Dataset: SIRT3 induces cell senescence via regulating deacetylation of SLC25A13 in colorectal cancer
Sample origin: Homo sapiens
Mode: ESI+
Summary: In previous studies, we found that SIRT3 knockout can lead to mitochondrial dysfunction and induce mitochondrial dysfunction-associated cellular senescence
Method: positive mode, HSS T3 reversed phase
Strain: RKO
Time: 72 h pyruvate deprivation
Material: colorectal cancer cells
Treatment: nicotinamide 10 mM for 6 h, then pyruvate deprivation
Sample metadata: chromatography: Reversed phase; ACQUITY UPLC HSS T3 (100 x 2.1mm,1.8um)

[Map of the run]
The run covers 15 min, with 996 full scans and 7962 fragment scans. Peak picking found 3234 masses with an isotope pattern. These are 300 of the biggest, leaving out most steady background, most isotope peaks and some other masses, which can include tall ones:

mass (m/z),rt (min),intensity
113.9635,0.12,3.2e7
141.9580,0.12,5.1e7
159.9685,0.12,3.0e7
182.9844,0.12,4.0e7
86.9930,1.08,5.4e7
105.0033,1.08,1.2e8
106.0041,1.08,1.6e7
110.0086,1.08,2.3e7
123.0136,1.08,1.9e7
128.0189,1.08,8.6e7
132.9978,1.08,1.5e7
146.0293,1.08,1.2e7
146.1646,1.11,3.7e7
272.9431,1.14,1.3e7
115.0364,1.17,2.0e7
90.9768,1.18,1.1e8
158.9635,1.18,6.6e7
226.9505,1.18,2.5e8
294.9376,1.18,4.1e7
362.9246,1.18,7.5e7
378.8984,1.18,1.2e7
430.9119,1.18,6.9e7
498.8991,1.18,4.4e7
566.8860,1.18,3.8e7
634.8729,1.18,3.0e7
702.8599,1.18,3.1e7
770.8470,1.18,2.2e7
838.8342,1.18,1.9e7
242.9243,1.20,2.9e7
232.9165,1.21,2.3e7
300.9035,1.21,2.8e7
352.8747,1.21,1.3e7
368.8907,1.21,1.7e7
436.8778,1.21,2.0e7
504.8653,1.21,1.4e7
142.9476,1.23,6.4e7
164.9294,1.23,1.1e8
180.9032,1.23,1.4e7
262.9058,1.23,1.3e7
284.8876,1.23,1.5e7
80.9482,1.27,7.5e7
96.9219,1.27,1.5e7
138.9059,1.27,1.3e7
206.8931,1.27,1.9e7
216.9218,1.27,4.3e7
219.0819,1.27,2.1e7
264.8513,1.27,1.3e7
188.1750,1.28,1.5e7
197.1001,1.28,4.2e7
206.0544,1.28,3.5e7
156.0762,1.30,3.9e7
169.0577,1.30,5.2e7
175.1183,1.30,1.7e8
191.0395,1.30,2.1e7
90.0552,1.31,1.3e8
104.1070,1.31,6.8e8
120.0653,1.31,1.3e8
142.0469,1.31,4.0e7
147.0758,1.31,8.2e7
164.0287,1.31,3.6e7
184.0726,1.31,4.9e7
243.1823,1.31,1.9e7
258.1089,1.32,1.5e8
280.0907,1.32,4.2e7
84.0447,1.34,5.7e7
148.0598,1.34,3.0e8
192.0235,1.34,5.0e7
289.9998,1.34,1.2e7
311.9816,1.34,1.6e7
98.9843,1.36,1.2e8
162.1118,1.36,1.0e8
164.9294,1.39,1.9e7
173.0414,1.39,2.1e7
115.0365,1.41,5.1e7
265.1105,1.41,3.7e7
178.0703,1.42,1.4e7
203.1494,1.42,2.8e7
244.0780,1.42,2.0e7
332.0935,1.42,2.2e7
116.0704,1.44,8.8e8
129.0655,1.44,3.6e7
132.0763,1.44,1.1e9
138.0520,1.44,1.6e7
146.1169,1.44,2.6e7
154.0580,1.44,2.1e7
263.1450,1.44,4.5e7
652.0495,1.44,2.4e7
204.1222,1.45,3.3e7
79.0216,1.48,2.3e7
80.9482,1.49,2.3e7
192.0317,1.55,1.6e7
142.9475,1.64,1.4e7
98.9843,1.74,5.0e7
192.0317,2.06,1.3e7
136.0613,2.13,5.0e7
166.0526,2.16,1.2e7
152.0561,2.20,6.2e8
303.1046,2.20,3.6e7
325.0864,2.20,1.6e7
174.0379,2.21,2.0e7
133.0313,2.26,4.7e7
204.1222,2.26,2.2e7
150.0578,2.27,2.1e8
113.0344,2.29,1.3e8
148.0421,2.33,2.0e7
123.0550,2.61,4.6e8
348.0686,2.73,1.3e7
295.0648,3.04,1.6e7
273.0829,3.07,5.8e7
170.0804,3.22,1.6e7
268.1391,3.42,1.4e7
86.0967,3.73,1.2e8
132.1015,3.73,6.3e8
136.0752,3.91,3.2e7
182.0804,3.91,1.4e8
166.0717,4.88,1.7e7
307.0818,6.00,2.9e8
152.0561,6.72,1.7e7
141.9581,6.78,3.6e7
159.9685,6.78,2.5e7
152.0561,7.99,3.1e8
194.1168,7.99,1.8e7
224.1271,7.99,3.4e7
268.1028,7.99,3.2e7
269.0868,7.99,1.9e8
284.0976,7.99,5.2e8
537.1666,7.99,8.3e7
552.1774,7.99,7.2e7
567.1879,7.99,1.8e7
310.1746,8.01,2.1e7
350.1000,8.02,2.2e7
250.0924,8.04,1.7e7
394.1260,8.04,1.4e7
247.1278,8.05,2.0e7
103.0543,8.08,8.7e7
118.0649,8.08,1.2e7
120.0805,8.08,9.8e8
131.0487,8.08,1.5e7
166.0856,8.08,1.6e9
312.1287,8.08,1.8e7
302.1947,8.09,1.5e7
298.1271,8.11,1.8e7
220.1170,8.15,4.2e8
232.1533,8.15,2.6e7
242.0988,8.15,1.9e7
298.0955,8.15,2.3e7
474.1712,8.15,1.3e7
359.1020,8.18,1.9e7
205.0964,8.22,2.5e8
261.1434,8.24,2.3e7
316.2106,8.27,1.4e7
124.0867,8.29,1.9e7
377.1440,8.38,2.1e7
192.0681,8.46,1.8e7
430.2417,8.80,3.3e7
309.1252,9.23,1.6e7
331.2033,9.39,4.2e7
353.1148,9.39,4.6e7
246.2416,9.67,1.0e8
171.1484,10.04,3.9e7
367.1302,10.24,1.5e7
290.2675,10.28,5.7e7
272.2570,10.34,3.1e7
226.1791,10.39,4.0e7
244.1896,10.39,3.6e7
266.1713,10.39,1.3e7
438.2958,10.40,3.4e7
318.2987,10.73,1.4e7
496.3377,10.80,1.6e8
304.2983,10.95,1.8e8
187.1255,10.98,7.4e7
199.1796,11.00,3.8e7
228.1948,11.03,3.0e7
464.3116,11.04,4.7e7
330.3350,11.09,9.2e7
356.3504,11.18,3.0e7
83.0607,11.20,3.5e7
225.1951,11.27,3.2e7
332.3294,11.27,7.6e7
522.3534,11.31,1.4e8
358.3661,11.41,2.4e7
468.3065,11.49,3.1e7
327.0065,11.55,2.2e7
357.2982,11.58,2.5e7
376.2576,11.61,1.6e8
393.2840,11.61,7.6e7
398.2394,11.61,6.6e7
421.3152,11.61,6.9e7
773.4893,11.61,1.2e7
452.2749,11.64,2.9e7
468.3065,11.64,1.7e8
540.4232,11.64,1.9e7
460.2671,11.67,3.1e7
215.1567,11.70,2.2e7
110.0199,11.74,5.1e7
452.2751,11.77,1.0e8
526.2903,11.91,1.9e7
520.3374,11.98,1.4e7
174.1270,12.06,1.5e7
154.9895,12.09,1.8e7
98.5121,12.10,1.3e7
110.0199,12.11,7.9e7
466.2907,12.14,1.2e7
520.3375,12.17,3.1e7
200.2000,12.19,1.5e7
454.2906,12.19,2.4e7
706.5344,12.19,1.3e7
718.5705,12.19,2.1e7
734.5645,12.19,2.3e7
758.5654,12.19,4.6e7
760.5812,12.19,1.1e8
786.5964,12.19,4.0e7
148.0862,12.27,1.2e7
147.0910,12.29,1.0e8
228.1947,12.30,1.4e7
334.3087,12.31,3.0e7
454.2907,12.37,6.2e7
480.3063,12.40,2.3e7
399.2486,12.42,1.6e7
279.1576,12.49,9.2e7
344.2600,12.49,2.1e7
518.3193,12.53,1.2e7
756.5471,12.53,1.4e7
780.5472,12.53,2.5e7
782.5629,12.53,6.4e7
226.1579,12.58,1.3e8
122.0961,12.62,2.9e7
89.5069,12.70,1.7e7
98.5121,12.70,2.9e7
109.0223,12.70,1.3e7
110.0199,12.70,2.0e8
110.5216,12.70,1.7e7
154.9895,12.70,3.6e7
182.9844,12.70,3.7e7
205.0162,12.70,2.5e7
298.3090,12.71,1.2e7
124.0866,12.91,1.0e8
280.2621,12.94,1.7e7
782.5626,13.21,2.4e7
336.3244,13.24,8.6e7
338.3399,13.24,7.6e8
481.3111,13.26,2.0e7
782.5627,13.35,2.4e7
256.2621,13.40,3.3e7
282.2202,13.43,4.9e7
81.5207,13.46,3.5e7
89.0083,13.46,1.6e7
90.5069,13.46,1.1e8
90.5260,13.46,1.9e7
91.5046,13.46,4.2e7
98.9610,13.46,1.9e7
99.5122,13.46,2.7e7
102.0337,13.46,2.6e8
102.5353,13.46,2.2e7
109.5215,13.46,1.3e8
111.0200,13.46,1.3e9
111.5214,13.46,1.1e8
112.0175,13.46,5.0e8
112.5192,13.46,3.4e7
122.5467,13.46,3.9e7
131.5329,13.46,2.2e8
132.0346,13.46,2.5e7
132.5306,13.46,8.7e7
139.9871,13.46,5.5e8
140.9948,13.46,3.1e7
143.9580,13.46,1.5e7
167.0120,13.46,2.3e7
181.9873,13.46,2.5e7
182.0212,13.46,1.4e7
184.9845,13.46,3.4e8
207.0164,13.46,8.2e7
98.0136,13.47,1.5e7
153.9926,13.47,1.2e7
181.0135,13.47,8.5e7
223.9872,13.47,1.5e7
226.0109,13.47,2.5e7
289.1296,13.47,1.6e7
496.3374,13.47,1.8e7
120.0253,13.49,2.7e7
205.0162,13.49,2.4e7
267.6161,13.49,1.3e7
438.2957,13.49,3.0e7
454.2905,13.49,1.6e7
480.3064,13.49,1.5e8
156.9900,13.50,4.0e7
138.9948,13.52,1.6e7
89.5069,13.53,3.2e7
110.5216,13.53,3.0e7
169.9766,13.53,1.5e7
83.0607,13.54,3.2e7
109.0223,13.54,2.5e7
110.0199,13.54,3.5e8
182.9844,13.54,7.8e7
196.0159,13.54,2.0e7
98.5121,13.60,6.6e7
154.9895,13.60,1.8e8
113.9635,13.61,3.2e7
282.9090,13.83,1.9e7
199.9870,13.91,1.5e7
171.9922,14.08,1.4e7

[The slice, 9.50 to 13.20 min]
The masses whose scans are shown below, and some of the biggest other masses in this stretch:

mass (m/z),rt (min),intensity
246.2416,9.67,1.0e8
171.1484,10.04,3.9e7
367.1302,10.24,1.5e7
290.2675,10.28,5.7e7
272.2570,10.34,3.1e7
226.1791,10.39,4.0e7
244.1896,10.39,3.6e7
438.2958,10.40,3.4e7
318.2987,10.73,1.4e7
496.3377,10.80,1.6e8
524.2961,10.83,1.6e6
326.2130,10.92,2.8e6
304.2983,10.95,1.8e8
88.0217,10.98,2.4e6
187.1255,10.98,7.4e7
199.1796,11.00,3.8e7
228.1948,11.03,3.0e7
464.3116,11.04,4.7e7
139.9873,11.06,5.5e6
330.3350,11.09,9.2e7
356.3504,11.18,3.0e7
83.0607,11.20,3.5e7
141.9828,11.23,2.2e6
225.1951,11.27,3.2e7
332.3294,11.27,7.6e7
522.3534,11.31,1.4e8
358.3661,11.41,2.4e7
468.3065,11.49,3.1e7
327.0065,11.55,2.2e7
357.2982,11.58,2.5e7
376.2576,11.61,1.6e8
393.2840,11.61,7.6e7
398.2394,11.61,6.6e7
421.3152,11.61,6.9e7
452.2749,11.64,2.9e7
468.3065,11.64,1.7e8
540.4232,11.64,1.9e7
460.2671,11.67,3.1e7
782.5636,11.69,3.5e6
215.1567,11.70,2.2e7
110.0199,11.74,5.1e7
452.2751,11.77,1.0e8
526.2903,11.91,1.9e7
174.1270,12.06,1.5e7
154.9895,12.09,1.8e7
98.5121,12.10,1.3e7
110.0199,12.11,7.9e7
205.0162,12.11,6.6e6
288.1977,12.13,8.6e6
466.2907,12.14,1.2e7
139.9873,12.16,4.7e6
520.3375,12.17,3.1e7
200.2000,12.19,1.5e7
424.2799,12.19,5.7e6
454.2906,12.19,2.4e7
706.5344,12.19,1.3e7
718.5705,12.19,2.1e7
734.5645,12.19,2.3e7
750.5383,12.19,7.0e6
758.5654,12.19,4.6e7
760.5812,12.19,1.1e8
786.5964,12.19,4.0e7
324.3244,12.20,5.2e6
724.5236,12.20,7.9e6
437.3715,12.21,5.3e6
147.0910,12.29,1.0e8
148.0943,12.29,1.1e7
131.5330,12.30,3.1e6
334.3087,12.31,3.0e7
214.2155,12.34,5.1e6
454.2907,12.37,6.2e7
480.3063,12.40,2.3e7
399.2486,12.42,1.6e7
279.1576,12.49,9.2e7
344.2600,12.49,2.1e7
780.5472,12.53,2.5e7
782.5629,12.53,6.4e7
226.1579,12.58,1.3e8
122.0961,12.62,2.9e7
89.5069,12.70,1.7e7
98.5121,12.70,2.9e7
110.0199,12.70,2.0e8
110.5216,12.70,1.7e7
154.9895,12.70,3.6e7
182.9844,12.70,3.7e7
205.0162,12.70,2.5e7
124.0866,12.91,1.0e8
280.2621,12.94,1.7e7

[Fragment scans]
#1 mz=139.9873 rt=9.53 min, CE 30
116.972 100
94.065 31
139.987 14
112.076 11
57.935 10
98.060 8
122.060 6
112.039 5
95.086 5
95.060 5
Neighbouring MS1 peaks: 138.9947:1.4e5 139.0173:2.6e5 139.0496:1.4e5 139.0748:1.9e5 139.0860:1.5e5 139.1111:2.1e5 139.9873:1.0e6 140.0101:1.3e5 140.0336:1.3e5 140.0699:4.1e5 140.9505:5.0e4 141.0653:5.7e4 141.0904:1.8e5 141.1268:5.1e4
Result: Reads as inorganic or metal-containing ion. This scan alone may not settle the call.

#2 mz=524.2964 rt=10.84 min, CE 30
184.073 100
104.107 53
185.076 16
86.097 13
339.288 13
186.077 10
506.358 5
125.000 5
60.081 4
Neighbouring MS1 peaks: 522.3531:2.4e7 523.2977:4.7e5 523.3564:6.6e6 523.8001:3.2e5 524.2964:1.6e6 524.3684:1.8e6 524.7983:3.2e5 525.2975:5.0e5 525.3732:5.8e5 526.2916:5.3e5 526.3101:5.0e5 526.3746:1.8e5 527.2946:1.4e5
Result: Assigned ions: 184.073 C5H15NO4P+, 125.000 C2H6O4P+, 104.107 C5H14NO+, 86.097 C5H12N+. Tentatively the lipid PC 16:1;O (C24H46NO9P, [M+H]+). The spectrum may be mixed.

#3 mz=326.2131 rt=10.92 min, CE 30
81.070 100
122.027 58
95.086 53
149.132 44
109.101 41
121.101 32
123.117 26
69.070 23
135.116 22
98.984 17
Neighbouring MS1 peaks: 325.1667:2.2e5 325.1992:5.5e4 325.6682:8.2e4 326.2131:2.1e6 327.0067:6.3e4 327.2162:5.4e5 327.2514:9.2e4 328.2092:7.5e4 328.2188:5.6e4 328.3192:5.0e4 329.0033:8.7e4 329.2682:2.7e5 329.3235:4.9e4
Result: Fragments: 122.027 C3H8NO2S+, 81.070 C6H9+. [M+H]+ of C18H31NO2S, probably S-farnesylcysteine, CC(C)=CCCC(C)=CCCC(C)=CCSCC(N)C(=O)O.
Chance of each structure for C18H31NO2S [M+H]+:
S-farnesylcysteine, CC(C)=CCCC(C)=CCCC(C)=CCSCC(N)C(=O)O: 70%
CC(C)=CCCC(C)=CCCC(C)=CCNC(CS)C(=O)O: 8%
other: 22%

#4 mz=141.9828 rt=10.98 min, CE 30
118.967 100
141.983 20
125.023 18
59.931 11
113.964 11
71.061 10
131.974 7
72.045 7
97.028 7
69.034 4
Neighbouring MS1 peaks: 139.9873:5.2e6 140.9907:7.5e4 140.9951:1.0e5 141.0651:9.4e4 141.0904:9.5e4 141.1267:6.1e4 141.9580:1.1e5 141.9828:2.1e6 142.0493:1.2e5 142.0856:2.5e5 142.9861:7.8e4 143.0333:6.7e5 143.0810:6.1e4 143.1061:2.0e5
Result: Reads as copper adduct ion (CuC6H7+).

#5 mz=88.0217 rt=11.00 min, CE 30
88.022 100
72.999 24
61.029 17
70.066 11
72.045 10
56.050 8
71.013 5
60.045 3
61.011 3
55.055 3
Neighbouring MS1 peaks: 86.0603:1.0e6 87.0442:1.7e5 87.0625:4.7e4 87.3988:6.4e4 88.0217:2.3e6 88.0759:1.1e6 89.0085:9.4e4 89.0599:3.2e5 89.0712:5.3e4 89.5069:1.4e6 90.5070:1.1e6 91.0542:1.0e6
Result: Neutral losses: HCN to 61.011. Formula: undetermined. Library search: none.

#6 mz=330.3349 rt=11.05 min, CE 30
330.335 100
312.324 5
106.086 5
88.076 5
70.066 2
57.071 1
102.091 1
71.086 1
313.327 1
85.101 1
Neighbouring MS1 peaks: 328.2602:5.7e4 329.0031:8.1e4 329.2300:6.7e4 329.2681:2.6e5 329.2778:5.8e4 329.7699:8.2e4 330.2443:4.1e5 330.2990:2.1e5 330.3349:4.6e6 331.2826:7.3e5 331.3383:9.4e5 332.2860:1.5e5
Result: Assigned ions: 85.101 C6H13+, 71.086 C5H11+, 57.071 C4H9+. The ion is C20H44NO2+.

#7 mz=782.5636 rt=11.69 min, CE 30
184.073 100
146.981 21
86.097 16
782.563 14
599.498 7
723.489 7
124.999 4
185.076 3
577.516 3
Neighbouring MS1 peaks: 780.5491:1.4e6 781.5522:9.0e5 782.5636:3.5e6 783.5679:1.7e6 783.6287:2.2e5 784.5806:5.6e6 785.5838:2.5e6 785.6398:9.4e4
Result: Fragments: 146.981 C2H5NaO4P+, 86.097 C5H12N+. The ion is C42H82NNaO8P+. Class: Glycerophospholipids.

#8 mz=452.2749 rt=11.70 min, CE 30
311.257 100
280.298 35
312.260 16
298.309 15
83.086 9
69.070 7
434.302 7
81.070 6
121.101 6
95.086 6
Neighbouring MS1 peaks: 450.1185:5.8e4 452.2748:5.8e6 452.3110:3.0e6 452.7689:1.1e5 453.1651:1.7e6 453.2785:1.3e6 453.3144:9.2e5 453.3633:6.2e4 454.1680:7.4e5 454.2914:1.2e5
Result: Assigned ions: 121.101 C9H13+, 95.086 C7H11+, 83.086 C6H11+, 81.070 C6H9+, 69.070 C5H9+. lysophosphatidylethanolamine; LPE 16:1; C21H42NO7P; [M+H]+.

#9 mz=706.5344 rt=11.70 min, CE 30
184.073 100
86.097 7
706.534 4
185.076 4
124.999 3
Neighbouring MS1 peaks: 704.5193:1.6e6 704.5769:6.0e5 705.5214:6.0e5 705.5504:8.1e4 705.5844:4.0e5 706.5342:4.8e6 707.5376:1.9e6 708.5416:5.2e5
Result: Fragments: 184.073 C5H15NO4P+, 86.097 C5H12N+. [M+H]+ of PC 30:0, C38H76NO8P (rule-based lipid annotation).

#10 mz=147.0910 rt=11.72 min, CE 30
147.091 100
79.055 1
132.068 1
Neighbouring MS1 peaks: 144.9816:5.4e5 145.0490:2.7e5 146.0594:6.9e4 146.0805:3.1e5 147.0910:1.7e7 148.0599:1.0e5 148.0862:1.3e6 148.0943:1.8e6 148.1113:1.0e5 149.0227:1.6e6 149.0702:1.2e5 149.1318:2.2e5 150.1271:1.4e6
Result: The ion is C9H11N2+.
Chance of each structure for C9H10N2 [M+H]+:
2,6-dimethyl-1H-benzimidazole, Cc1ccc2nc(C)[nH]c2c1: 6%
Dimethylbenzimidazole, Cc1cc2nc[nH]c2cc1C: 6%
other: 88%

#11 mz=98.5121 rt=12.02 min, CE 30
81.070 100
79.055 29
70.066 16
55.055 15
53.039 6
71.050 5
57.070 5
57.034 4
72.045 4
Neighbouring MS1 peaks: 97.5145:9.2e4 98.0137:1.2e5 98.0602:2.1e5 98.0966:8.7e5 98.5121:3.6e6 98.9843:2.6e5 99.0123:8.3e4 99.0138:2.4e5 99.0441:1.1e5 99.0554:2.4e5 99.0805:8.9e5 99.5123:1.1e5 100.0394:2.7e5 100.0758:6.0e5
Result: Formula: undetermined. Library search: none.

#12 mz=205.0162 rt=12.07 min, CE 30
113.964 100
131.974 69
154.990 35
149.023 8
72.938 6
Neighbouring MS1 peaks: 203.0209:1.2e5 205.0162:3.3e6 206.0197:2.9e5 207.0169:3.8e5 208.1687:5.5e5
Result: Reads as inorganic or metal-containing ion.

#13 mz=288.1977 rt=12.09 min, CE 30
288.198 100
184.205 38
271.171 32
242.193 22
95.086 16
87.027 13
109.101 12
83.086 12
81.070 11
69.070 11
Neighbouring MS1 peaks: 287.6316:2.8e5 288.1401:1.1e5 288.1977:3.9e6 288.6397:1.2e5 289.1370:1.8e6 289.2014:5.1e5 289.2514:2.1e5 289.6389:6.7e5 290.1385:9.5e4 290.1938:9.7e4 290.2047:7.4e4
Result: Neutral losses: NH3 to 271.171, CH2O2 to 242.193. Fragments: 271.171 C15H27O2S+, 242.193 C14H28NS+, 184.205 C12H26N+, 95.086 C7H11+. [M+H]+ of C15H29NO2S; a weak lead is 2-undecyl-1,3-thiazolidine-4-carboxylic Acid, CCCCCCCCCCCC1NC(C(=O)O)CS1 or something close to it.

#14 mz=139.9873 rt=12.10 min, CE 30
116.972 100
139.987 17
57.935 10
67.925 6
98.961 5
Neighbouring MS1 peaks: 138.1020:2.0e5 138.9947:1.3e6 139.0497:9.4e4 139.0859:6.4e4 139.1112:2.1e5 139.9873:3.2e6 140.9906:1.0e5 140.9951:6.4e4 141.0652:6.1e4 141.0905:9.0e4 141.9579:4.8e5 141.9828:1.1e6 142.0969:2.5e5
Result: Reads as inorganic or metal-containing ion.

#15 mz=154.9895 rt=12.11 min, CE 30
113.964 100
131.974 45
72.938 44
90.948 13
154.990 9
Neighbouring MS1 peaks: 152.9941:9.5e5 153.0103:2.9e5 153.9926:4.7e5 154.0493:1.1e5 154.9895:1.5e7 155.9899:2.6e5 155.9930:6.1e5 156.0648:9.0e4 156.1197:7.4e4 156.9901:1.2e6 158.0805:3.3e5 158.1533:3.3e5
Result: Reads as inorganic or metal-containing ion.

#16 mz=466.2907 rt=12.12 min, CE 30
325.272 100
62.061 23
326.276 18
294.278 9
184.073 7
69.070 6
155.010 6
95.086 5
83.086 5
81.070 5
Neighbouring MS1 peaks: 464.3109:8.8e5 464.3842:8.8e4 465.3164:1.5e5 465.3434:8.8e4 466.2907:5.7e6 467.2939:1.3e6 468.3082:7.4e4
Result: The ion is C22H45NO7P+.

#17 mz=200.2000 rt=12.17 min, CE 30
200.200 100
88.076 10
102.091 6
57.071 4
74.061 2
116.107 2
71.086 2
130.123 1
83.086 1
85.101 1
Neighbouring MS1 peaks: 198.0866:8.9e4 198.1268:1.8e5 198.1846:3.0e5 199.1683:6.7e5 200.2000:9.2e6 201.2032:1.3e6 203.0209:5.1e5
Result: Likely Dodecanamide, CCCCCCCCCCCC(N)=O or a close isomer (C12H25NO, [M+H]+).

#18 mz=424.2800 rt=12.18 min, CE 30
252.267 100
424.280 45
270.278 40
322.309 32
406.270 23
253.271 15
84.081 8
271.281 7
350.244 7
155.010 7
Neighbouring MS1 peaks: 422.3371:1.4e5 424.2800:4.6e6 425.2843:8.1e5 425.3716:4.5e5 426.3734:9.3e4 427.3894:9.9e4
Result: Assigned product ions: 155.010 C3H8O5P+, 84.081 C5H10N+. The ion is C20H43NO6P+.

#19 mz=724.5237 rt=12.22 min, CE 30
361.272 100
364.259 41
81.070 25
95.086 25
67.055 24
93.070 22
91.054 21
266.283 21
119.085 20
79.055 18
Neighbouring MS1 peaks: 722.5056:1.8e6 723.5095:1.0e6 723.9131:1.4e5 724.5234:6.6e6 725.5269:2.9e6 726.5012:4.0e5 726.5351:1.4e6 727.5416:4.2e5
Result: The ion is C41H75NO7P+.

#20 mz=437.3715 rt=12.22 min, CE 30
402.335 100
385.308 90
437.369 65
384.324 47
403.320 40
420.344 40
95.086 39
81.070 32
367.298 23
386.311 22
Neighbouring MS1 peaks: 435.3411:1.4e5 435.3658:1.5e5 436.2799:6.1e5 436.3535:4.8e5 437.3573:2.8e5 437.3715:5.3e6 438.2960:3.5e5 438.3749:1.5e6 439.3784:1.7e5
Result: Small ions: 95.086 C7H11+, 81.070 C6H9+. Formula: undetermined. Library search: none.

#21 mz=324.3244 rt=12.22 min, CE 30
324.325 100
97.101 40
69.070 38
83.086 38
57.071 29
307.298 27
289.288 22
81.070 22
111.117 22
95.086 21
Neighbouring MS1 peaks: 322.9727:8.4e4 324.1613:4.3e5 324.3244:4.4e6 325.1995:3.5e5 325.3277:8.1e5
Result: Neutral losses: H2O + NH3 to 289.288. Likely the lipid FA 21:1 amide (C21H41NO, [M+H]+).

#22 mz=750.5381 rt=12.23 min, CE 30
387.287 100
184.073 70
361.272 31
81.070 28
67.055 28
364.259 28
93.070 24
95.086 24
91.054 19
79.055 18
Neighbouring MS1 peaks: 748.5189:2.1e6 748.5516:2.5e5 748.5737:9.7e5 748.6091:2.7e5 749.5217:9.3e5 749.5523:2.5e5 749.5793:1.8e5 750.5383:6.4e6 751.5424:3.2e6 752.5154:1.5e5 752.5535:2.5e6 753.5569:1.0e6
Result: The ion is C43H77NO7P+.

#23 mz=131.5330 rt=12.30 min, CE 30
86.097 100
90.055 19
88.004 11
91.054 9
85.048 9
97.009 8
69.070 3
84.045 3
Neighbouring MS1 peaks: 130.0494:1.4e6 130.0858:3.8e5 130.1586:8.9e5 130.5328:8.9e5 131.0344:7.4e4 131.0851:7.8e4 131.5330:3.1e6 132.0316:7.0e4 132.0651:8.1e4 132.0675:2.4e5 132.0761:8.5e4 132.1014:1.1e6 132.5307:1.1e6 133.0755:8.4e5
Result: Formula: undetermined. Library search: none.

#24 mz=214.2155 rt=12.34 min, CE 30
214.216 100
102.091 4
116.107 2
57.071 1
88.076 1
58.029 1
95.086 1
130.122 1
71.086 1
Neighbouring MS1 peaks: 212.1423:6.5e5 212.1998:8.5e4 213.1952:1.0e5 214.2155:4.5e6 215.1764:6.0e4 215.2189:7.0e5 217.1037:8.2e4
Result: [M+H]+ of C13H27NO; a weak lead is N-methyldodecanamide, CCCCCCCCCCCC(=O)NC or something close to it.

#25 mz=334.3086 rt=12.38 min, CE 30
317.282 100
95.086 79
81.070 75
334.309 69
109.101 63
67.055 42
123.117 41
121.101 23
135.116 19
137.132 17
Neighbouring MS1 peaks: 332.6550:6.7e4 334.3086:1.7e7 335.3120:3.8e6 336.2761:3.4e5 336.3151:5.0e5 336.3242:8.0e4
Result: Neutral losses: NH3 to 317.282. Assigned ions: 123.117 C9H15+, 121.101 C9H13+, 109.101 C8H13+, 95.086 C7H11+, 81.070 C6H9+, 67.055 C5H7+. The ion is C22H40NO+.

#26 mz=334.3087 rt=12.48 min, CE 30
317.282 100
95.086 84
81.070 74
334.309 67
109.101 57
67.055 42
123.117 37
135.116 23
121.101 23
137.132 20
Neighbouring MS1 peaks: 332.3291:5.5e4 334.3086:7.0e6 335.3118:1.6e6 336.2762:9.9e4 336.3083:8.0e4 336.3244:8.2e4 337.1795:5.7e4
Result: Neutral losses: NH3 to 317.282. Peaks explained: 109.101 C8H13+, 95.086 C7H11+, 81.070 C6H9+. The ion is C22H40NO+. Class: Fatty Acyls.

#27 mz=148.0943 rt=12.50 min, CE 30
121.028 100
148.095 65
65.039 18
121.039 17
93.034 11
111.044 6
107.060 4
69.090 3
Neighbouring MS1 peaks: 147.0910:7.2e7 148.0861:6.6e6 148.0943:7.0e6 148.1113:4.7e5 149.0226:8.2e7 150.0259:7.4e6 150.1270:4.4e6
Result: Tentative composition C9H11N2+. What was isolated is the M+1 isotope of that ion. The spectrum may be mixed.

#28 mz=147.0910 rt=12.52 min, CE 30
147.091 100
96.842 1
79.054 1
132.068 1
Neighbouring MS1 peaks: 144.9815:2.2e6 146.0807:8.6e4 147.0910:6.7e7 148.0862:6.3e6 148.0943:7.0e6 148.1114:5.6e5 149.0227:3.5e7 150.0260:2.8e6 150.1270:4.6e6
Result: The ion is C9H11N2+.
Chance of each structure for C9H10N2 [M+H]+:
2,6-dimethyl-1H-benzimidazole, Cc1ccc2nc(C)[nH]c2c1: 6%
Dimethylbenzimidazole, Cc1cc2nc[nH]c2cc1C: 6%
other: 88%

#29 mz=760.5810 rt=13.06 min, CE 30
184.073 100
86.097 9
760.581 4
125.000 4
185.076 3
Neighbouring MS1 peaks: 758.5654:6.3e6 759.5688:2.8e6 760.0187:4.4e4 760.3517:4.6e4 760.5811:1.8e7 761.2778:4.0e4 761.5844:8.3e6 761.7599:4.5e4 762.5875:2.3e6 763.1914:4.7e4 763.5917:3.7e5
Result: Lipid: PC 34:1 (C42H82NO8P, [M+H]+).

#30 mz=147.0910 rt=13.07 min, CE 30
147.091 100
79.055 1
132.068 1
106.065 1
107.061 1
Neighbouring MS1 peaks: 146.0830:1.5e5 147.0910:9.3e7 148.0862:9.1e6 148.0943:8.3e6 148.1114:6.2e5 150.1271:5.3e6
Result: The ion is C9H11N2+.

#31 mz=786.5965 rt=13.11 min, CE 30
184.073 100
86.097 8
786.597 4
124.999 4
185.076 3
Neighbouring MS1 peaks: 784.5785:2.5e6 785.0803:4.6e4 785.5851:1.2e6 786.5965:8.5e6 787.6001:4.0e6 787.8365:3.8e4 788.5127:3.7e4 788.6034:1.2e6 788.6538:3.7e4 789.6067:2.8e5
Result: [M+H]+ of PC 36:2, C44H84NO8P (rule-based lipid annotation).

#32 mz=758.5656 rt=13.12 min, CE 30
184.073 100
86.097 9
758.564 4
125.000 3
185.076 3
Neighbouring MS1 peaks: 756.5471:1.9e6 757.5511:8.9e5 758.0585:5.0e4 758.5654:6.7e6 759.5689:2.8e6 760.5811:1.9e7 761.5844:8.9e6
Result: Peaks explained: 184.073 C5H15NO4P+, 86.097 C5H12N+. PC 34:2, C42H80NO8P, [M+H]+; phosphatidylcholine by its class-specific fragments.

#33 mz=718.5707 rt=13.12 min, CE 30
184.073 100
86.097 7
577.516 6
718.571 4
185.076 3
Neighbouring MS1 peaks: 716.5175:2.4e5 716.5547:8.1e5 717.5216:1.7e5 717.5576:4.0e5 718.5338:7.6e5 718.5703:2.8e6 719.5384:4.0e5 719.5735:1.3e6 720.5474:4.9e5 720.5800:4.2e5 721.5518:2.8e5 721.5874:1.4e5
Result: Level 3: PC O-32:1 | C40H80NO7P | [M+H]+.

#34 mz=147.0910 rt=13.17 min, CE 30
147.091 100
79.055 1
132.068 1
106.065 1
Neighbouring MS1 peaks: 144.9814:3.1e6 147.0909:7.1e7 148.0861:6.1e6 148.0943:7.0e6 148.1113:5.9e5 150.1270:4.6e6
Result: The ion is C9H11N2+.

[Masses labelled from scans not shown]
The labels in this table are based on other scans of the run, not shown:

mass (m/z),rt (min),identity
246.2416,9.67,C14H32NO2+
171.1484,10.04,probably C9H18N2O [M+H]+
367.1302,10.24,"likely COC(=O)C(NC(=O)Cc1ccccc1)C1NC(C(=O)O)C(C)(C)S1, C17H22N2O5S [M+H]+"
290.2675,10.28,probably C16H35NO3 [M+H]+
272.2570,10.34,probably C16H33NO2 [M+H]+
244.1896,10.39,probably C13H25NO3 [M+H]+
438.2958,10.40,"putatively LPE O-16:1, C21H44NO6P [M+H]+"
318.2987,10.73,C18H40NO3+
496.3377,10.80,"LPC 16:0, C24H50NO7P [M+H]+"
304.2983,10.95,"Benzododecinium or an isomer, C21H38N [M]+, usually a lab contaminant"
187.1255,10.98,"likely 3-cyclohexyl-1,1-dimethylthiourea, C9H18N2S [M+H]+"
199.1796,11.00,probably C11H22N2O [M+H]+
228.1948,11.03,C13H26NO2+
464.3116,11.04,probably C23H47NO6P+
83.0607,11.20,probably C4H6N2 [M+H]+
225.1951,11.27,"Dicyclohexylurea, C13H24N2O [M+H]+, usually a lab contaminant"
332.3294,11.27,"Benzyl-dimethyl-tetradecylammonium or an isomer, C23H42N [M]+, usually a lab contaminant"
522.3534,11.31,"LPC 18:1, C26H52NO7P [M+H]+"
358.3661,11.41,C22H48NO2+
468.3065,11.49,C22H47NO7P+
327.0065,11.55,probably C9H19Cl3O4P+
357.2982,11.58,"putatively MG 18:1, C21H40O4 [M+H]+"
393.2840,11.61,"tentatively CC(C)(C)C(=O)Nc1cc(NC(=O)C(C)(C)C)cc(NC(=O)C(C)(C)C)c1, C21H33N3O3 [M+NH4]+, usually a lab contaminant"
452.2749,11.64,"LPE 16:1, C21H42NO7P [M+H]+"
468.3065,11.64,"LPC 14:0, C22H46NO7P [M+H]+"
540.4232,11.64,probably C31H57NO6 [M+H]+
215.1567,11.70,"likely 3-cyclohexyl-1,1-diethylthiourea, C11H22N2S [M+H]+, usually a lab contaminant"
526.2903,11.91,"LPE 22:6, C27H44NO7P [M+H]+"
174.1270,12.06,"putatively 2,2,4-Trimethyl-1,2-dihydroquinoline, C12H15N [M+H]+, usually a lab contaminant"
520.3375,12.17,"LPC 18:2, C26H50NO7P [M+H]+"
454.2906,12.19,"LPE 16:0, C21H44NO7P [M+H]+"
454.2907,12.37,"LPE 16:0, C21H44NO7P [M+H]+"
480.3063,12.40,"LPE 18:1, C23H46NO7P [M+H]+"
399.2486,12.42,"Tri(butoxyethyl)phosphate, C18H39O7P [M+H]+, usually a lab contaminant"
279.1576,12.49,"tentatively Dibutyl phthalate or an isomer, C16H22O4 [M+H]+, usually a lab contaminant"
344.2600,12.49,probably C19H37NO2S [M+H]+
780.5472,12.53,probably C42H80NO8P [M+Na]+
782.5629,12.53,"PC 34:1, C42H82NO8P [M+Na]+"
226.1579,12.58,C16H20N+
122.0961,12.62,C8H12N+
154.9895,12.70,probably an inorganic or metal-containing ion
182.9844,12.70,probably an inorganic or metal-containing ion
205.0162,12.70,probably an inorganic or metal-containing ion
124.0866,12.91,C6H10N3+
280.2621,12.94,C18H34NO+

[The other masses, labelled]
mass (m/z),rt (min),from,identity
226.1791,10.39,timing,probably [M+H-H2O]+ of the molecule that gives 244.1896 (C13H25NO3)
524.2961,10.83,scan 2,"tentatively PC 16:1;O, C24H46NO9P [M+H]+ (the spectrum may be mixed)"
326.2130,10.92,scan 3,"likely S-farnesylcysteine, C18H31NO2S [M+H]+"
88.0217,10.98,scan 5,unlabelled
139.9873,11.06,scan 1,probably an inorganic or metal-containing ion
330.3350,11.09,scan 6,C20H44NO2+
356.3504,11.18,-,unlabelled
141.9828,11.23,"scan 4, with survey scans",probably an isotope peak of 139.9873
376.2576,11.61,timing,"probably [M+H]+ of the molecule that gives 393.2840 (C21H33N3O3), usually a lab contaminant"
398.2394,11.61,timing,"probably [M+Na]+ of the molecule that gives 393.2840 (C21H33N3O3), usually a lab contaminant"
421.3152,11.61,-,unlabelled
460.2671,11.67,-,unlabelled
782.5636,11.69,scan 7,C42H82NNaO8P+
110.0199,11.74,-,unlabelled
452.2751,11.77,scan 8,"LPE 16:1, C21H42NO7P [M+H]+"
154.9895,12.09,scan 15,probably an inorganic or metal-containing ion
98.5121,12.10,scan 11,unlabelled
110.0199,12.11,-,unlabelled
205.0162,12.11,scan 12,probably an inorganic or metal-containing ion
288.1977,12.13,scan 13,"tentatively 2-undecyl-1,3-thiazolidine-4-carboxylic Acid or an isomer, C15H29NO2S [M+H]+"
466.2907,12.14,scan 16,probably C22H45NO7P+
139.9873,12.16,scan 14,probably an inorganic or metal-containing ion
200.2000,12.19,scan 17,"likely Dodecanamide or an isomer, C12H25NO [M+H]+, usually a lab contaminant"
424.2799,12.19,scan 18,probably C20H43NO6P+
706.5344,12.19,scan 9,"PC 30:0, C38H76NO8P [M+H]+"
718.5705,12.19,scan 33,"PC O-32:1, C40H80NO7P [M+H]+"
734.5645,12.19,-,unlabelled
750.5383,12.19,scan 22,C43H77NO7P+
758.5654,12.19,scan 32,"PC 34:2, C42H80NO8P [M+H]+"
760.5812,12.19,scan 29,"PC 34:1, C42H82NO8P [M+H]+"
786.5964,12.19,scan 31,"PC 36:2, C44H84NO8P [M+H]+"
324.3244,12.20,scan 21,"likely FA 21:1 amide, C21H41NO [M+H]+"
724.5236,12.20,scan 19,C41H75NO7P+
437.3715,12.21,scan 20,unlabelled
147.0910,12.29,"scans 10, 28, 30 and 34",C9H11N2+
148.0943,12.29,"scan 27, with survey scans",probably an isotope peak of 147.0910
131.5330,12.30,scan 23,unlabelled
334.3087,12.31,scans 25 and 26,C22H40NO+
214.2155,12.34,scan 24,"tentatively N-methyldodecanamide or an isomer, C13H27NO [M+H]+"
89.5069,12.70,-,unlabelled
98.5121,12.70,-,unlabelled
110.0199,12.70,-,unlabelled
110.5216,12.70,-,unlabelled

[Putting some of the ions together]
- At 10.39 min, 2 masses probably come from one molecule, C13H25NO3: 244.1896 [M+H]+ and 226.1791 [M+H-H2O]+.
- At 11.61 min, 3 masses probably come from one molecule, tentatively CC(C)(C)C(=O)Nc1cc(NC(=O)C(C)(C)C)cc(NC(=O)C(C)(C)C)c1 (C21H33N3O3), usually a lab contaminant: 393.2840 [M+NH4]+, 376.2576 [M+H]+ and 398.2394 [M+Na]+.